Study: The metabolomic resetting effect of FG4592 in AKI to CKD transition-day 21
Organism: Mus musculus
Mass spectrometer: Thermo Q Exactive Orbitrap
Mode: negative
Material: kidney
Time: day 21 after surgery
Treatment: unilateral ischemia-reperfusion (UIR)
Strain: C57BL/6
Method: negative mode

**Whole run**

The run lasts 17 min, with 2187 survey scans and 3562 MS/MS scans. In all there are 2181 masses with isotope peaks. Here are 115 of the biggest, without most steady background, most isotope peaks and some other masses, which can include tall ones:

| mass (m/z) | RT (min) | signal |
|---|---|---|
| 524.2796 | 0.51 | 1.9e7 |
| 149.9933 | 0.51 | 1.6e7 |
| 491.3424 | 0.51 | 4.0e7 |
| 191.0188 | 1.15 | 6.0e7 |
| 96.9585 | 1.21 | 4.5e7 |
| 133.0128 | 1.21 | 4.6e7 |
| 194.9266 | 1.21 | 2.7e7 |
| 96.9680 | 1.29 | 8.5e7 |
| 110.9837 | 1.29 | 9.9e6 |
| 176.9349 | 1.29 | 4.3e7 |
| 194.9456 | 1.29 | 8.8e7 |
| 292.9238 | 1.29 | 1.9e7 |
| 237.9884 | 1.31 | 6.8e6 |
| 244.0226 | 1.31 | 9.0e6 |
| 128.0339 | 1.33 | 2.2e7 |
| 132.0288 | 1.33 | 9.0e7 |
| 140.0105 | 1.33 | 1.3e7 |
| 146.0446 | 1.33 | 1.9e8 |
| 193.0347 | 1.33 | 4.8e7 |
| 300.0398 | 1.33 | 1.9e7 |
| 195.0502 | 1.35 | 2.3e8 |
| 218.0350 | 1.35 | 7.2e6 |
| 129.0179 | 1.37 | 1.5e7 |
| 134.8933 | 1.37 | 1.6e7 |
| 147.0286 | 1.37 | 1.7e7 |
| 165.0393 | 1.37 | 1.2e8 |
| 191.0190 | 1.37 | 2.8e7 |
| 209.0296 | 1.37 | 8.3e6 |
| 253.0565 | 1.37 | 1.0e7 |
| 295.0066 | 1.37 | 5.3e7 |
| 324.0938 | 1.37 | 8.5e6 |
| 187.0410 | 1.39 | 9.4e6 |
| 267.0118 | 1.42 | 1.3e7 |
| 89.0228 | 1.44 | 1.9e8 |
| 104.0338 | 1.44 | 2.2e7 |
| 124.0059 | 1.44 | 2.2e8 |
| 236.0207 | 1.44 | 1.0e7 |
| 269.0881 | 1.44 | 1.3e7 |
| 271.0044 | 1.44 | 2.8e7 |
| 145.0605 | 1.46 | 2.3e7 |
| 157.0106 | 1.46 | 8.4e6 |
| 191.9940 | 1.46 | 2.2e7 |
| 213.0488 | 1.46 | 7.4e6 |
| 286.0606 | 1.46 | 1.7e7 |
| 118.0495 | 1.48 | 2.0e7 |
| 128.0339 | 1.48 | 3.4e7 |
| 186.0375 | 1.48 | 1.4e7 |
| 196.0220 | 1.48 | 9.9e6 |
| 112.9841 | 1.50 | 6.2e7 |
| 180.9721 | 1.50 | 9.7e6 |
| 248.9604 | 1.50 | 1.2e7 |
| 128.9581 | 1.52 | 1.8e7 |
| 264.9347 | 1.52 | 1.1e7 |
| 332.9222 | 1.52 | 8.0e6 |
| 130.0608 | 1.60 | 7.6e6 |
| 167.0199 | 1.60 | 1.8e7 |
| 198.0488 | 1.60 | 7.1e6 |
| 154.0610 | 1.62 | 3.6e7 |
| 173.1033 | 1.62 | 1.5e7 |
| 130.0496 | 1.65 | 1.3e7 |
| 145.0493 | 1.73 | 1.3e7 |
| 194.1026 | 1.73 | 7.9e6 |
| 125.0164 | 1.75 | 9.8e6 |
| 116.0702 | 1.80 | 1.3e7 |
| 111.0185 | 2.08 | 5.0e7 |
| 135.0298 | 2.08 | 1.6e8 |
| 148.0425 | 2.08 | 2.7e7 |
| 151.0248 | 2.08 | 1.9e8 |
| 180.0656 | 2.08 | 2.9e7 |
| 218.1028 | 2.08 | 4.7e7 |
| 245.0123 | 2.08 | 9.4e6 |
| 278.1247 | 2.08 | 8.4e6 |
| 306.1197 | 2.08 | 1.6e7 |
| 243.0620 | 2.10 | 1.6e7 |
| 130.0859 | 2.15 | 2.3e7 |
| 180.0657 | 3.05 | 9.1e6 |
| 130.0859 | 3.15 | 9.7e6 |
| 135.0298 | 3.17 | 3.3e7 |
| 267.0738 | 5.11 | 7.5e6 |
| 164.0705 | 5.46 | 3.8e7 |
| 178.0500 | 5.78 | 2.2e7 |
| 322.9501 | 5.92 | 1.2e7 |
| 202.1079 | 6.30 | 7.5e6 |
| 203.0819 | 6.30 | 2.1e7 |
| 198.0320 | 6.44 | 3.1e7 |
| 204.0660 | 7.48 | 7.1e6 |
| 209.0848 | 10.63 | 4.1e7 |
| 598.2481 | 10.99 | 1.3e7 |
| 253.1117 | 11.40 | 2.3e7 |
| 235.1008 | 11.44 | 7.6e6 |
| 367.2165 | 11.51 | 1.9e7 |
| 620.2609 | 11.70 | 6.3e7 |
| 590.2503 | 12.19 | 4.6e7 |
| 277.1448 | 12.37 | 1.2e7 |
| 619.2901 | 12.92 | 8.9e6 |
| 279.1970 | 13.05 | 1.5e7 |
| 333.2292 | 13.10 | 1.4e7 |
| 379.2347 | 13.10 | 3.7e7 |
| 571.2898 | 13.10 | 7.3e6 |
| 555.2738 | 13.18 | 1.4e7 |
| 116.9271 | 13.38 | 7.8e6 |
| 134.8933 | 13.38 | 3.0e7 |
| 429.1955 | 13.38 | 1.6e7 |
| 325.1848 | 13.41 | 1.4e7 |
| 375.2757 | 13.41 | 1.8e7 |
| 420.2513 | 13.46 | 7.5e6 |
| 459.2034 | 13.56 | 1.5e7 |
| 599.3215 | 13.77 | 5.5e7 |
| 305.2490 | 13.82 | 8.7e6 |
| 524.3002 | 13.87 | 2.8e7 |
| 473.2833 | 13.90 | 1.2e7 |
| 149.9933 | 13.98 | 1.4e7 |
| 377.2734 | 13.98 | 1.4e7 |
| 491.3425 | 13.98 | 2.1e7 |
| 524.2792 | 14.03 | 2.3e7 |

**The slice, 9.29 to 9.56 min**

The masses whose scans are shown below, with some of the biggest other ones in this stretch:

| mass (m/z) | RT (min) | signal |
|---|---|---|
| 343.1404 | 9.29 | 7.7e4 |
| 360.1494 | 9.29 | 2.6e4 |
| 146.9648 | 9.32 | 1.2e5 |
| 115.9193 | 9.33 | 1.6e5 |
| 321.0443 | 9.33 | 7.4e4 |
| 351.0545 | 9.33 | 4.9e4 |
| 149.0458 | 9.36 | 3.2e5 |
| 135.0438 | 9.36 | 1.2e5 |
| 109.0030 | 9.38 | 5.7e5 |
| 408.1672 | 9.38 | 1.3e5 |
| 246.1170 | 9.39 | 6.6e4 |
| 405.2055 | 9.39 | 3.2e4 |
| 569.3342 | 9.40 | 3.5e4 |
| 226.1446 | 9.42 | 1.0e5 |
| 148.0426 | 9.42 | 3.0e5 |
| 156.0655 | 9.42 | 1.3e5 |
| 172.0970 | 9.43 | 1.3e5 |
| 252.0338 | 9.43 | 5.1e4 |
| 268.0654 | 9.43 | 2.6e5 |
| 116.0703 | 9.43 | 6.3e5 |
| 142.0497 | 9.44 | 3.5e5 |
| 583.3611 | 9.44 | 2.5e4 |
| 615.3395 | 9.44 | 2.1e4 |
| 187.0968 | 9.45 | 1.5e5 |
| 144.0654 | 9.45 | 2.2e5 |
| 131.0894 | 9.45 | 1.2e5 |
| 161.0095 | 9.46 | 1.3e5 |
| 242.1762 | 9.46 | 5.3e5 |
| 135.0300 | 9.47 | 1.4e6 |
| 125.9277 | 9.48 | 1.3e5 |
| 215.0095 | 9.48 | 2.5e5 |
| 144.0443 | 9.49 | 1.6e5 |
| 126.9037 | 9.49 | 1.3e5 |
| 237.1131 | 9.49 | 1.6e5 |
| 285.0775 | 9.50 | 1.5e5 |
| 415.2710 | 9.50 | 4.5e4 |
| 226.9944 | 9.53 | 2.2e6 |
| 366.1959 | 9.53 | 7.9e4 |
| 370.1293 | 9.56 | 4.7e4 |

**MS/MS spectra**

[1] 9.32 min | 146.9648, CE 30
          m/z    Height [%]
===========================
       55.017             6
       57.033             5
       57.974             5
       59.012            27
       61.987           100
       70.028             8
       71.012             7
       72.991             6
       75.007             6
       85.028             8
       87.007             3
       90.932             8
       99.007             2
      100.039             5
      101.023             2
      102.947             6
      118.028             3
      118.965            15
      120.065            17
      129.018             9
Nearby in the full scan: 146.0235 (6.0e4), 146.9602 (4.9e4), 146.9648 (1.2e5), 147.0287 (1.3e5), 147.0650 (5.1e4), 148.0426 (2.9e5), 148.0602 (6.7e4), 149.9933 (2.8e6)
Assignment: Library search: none. Formula: undetermined. The spectrum may be mixed.

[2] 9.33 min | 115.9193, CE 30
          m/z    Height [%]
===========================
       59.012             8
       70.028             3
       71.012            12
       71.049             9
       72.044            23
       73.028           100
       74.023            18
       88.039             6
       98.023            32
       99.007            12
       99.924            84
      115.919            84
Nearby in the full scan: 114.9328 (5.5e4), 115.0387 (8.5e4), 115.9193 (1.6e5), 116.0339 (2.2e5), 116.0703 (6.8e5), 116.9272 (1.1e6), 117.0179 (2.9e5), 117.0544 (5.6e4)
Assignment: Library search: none. Formula: undetermined. The spectrum may be mixed.

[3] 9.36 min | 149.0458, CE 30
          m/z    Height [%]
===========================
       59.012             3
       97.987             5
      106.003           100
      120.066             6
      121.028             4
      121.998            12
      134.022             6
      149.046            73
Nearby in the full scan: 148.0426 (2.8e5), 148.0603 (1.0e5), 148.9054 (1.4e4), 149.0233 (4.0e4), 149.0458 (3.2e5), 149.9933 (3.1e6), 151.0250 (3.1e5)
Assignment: The ion is C5H9O5-. This ion alone may not settle the call. Much of the strong signal is not assigned to this ion.

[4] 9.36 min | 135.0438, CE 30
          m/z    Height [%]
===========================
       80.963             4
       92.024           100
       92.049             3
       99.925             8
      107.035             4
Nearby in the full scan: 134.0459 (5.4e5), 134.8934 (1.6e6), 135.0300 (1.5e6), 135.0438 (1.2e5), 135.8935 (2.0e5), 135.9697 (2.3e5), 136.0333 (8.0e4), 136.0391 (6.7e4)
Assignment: Ion C8H7O2-, likely [M-H]- of C8H8O2; structure open. The spectrum may be mixed.
Structure candidates for C8H8O2 [M-H]-, most likely first: Phenylacetic acid, O=C(O)Cc1ccccc1 12%; 4-Hydroxyacetophenone, CC(=O)c1ccc(O)cc1 7%; 3-Hydroxyacetophenone, CC(=O)c1cccc(O)c1 6%; CC(O)=C1C=CC=CC1=O 4%; 4-Methylbenzoic acid, Cc1ccc(C(=O)O)cc1 3%; something else 68%

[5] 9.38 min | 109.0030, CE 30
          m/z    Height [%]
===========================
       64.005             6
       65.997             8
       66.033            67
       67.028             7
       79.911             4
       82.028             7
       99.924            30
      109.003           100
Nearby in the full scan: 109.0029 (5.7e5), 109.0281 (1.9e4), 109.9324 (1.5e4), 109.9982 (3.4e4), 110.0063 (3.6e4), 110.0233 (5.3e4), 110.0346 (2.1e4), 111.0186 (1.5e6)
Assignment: Tentative composition C4HN2O2-. Possibly formed in the source.

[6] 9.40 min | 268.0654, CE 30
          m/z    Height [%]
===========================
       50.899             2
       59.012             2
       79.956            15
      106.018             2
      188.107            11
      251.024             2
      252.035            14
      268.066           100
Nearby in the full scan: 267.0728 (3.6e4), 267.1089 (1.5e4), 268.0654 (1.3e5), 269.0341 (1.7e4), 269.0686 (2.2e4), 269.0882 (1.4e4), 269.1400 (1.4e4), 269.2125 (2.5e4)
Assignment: Tentative composition C12H14NO4S-.
Assigned peaks: 268.066 precursor; 188.107 C12H14NO- (SO3 lost); 59.012 C2H3O2-
Structure candidates for C12H15NO4S [M-H]-, most likely first: CC1=CC(C)(C)Nc2ccc(OS(=O)(=O)O)cc21 (in silico) 15%; something else 85%

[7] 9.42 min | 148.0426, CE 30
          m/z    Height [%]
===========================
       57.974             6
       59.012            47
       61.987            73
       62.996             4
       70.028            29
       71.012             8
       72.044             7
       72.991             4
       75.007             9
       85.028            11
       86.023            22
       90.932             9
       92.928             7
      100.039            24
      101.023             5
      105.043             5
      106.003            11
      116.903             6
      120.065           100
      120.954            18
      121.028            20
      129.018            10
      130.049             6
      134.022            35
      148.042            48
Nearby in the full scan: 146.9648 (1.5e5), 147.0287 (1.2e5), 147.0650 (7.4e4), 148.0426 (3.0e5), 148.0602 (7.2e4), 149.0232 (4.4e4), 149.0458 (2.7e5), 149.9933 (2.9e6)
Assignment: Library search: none. Formula: undetermined. Neutral losses: CH4S to 100.039. Small ions: 86.023 C3H4NO2-, 72.044 C3H6NO-, 71.012 C3H3O2-, 70.028 C3H4NO-, 59.012 C2H3O2-.

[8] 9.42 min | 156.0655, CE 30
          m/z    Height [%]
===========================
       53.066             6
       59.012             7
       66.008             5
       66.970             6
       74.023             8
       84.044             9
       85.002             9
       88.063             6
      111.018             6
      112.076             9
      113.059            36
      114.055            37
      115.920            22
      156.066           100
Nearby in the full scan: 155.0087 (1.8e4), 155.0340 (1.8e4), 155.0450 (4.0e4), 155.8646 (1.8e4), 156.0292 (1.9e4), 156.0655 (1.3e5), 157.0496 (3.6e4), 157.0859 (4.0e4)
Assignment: Tentative composition C7H10NO3-.
Assigned peaks: 156.066 precursor; 114.055 C5H8NO2- (C2H2O lost); 113.059 C6H9O2- (HNCO lost); 112.076 C6H10NO- (CO2 lost); 84.044 C4H6NO- (C3H4O2 lost); 74.023 C2H4NO2- (C5H6O lost); 59.012 C2H3O2- (C5H7NO lost)

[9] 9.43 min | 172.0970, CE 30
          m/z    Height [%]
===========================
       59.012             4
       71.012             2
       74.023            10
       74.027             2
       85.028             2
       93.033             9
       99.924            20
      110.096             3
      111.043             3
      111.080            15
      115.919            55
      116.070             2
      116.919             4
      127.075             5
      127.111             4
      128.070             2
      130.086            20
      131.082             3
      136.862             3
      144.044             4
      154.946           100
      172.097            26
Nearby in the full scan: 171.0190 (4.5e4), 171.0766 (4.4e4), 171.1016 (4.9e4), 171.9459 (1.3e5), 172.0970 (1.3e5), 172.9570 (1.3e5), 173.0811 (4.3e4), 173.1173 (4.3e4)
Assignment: Ion C8H14NO3-, likely [M-H]- of C8H15NO3; structure open. Much of the strong signal is not assigned to this ion. The spectrum may be mixed.

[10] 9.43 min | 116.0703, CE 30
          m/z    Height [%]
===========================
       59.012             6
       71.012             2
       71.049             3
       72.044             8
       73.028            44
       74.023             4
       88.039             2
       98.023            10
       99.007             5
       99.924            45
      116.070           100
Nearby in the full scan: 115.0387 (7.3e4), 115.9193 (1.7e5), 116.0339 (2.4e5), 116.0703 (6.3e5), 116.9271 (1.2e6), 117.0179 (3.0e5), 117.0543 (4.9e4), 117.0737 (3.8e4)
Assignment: Ion C5H10NO2-, likely [M-H]- of C5H11NO2; structure open.

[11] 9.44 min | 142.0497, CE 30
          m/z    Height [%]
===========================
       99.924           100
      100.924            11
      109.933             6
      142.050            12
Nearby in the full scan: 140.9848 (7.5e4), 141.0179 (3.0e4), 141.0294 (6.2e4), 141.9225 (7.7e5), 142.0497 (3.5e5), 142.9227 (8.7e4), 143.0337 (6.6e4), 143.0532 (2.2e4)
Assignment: Likely inorganic or metal-containing ion. The spectrum may be mixed.

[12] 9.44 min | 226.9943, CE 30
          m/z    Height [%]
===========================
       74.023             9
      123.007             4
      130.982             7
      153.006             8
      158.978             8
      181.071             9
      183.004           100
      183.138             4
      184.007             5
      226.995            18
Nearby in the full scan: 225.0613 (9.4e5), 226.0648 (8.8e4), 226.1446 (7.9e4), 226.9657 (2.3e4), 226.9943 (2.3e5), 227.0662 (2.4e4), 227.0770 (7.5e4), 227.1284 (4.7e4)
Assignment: Tentatively 3,5-Dinitrosalicylic acid, O=C(O)c1cc([N+](=O)[O-])cc([N+](=O)[O-])c1O (C7H4N2O7, [M-H]-).
Structure candidates for C7H4N2O7 [M-H]-, most likely first: 3,5-Dinitrosalicylic acid, O=C(O)c1cc([N+](=O)[O-])cc([N+](=O)[O-])c1O 52%; 4-hydroxy-2,6-dinitrobenzoic acid, O=C(O)c1c([N+](=O)[O-])cc(O)cc1[N+](=O)[O-] 7%; 4-hydroxy-3,5-dinitrobenzoic acid, O=C(O)c1cc([N+](=O)[O-])c(O)c([N+](=O)[O-])c1 5%; 2-hydroxy-4,5-dinitrobenzoic acid, O=C(O)c1cc([N+](=O)[O-])c([N+](=O)[O-])cc1O 5%; 6-hydroxy-2,3-dinitrobenzoic acid, O=C(O)c1c(O)ccc([N+](=O)[O-])c1[N+](=O)[O-] 4%; something else 27%

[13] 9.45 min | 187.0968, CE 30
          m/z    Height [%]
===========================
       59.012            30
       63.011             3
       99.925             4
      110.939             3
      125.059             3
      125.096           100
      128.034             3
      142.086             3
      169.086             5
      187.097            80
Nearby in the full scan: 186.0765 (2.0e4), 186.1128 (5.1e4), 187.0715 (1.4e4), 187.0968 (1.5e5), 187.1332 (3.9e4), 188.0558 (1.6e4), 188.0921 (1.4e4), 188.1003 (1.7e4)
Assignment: Tentatively Azelaic acid, O=C(O)CCCCCCCC(=O)O (C9H16O4, [M-H]-). Class: Fatty Acyls.
Assigned peaks: 187.097 precursor; 169.086 C9H13O3- (H2O lost); 125.096 C8H13O- (CH2O3 lost); 59.012 C2H3O2-
Structure candidates for C9H16O4 [M-H]-, most likely first: Azelaic acid, O=C(O)CCCCCCCC(=O)O 54%; 3-ethylheptanedioic acid, CCC(CCCC(=O)O)CC(=O)O 6%; 3,4-dimethylheptanedioic acid, CC(CCC(=O)O)C(C)CC(=O)O 5%; something else 35%

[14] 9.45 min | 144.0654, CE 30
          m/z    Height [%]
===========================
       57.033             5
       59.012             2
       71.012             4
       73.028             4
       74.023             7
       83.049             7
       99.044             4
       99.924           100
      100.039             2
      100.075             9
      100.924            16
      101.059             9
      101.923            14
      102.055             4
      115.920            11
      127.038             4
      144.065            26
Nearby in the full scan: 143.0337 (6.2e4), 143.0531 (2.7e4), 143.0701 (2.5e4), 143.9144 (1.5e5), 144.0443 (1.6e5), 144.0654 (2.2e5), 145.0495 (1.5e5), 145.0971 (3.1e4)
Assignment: The ion is C6H10NO3-. Much of the strong signal is not assigned to this ion. The spectrum may be mixed.

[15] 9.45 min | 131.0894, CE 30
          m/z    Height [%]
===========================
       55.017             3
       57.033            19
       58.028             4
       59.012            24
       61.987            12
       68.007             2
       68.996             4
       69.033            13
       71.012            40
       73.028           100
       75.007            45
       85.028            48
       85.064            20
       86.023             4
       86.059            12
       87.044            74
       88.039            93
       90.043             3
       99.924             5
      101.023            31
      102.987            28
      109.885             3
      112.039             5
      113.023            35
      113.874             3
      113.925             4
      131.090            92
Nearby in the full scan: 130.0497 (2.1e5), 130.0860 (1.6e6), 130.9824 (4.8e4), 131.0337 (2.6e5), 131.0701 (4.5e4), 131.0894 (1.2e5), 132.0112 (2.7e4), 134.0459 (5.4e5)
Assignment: Tentative composition C6H12NO2-. The selected precursor is its M+1 isotope peak. The spectrum may be mixed.

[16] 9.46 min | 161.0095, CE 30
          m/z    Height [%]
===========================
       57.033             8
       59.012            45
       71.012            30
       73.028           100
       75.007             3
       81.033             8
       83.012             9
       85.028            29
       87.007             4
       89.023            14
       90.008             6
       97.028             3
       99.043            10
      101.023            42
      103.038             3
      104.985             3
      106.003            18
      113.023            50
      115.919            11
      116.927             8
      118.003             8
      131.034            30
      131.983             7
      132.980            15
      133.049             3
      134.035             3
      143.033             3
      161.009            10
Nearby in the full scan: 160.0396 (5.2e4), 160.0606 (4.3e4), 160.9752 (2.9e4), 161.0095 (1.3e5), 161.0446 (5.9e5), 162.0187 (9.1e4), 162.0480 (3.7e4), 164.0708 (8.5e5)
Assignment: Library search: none. Formula candidates: C5H5O6-, score 0.62. Under C5H5O6-: peaks explained: 89.023 C3H5O3-, 83.012 C4H3O2-, 73.028 C3H5O2-, 71.012 C3H3O2-, 59.012 C2H3O2-. The spectrum may be mixed.

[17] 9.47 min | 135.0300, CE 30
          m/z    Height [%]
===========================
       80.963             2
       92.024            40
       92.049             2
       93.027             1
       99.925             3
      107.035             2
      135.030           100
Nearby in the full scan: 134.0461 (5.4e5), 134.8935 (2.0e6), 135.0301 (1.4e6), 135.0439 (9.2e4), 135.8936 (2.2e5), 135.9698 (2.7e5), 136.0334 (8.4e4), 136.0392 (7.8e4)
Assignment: The ion is C5H3N4O-. A better scan would help confirm this. The spectrum may be mixed.
Assigned peaks: 135.030 precursor; 107.035 C4H3N4- (CO lost); 92.024 C4H2N3- (HNCO lost)

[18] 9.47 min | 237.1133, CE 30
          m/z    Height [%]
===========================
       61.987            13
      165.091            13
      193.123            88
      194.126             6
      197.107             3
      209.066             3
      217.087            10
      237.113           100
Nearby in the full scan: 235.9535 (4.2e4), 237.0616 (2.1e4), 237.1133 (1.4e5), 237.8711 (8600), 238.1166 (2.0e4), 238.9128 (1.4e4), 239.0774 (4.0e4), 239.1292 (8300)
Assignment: The ion is C13H17O4-. Class: Phenylpropanoic acids. A better scan would help confirm this.
Assigned peaks: 237.113 precursor; 193.123 C12H17O2- (CO2 lost); 165.091 C10H13O2- (C3H4O2 lost)

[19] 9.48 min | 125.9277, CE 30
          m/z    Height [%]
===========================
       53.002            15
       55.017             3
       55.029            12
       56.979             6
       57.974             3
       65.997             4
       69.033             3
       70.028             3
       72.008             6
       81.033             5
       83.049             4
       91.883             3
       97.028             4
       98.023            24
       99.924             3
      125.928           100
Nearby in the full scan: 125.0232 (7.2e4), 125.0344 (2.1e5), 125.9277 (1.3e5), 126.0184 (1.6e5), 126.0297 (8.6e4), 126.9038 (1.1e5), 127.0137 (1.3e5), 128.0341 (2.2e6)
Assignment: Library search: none. Formula: undetermined. The spectrum may be mixed.

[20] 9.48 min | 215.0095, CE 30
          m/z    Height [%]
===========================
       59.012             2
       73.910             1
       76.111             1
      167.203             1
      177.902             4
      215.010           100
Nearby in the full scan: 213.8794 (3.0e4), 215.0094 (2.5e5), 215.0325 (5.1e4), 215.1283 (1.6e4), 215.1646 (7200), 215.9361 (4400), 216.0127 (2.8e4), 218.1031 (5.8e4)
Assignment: Likely inorganic or metal-containing ion. A better scan would help confirm this.

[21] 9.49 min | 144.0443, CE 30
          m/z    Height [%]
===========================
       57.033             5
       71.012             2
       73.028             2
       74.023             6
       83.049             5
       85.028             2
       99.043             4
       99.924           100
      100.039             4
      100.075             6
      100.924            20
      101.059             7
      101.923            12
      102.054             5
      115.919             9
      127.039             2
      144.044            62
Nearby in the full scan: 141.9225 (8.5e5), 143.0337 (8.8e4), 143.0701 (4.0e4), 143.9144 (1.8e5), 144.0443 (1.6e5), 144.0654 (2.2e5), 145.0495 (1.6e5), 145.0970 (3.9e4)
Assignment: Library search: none. Formula: undetermined. The spectrum may be mixed.

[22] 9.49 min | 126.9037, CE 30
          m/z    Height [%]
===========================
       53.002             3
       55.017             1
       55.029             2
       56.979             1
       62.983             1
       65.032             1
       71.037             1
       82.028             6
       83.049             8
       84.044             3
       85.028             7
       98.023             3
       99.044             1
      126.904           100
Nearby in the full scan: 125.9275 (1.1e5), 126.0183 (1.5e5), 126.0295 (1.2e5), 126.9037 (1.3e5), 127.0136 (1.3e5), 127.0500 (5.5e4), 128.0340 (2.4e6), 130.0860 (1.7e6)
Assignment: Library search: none. Formula: undetermined. The spectrum may be mixed.

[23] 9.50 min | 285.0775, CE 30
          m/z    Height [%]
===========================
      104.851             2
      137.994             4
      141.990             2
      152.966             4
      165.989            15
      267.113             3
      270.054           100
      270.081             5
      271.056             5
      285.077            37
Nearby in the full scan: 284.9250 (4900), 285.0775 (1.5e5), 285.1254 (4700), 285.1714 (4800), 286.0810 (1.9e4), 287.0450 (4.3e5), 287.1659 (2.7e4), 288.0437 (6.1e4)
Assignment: Probably not a sample metabolite as such: iron adduct ion, FeC13H20NONa-.

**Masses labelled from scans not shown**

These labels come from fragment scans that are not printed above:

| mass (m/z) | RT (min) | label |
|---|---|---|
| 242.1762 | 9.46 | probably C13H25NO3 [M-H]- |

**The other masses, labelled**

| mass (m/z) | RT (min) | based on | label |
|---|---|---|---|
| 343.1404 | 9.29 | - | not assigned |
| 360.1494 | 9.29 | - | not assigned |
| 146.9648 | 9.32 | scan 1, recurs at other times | not assigned (perhaps background, or a peak's tail) |
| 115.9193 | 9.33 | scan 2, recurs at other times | not assigned (perhaps background, or a peak's tail) |
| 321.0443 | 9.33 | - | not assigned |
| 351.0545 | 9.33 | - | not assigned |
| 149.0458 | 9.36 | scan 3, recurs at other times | probably C5H9O5- (the spectrum may be mixed) (perhaps background, or a peak's tail) |
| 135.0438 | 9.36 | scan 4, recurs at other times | probably C8H8O2 [M-H]- (the spectrum may be mixed) (perhaps background, or a peak's tail) |
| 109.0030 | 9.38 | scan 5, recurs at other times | tentatively C4HN2O2- (perhaps background, or a peak's tail) |
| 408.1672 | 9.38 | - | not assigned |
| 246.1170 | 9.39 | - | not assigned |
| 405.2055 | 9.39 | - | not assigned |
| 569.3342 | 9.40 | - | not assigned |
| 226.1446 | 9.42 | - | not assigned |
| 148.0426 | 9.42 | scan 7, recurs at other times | not assigned (perhaps background, or a peak's tail) |
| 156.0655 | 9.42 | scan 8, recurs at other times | tentatively C7H10NO3- (perhaps background, or a peak's tail) |
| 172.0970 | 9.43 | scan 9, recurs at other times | probably C8H15NO3 [M-H]- (the spectrum may be mixed) (perhaps background, or a peak's tail) |
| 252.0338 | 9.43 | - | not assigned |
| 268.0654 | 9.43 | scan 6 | tentatively C12H14NO4S- |
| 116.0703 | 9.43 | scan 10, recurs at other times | probably C5H11NO2 [M-H]- (perhaps background, or a peak's tail) |
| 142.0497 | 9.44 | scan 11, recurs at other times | probably an inorganic or metal-containing ion (perhaps background, or a peak's tail) |
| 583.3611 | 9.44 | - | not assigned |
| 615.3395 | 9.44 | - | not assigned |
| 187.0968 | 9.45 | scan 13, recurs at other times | tentatively Azelaic acid, C9H16O4 [M-H]- (perhaps background, or a peak's tail) |
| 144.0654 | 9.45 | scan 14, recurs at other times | probably C6H10NO3- (the spectrum may be mixed) (perhaps background, or a peak's tail) |
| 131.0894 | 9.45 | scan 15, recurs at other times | perhaps an isotope peak of C6H12NO2- (perhaps background, or a peak's tail) |
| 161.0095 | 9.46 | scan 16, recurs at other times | not assigned (perhaps background, or a peak's tail) |
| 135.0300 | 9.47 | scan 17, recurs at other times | probably C5H3N4O- (the spectrum may be mixed) (perhaps background, or a peak's tail) |
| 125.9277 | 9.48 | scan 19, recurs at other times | not assigned (perhaps background, or a peak's tail) |
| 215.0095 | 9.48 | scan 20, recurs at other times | probably an inorganic or metal-containing ion (perhaps background, or a peak's tail) |
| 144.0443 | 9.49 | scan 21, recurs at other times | not assigned (perhaps background, or a peak's tail) |
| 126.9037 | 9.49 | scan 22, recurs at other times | not assigned (perhaps background, or a peak's tail) |
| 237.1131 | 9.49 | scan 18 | probably C13H17O4- |
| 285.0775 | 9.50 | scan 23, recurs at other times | probably an iron adduct ion (perhaps background, or a peak's tail) |
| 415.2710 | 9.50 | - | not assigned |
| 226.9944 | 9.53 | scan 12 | tentatively 3,5-Dinitrosalicylic acid, C7H4N2O7 [M-H]-, usually a lab contaminant |
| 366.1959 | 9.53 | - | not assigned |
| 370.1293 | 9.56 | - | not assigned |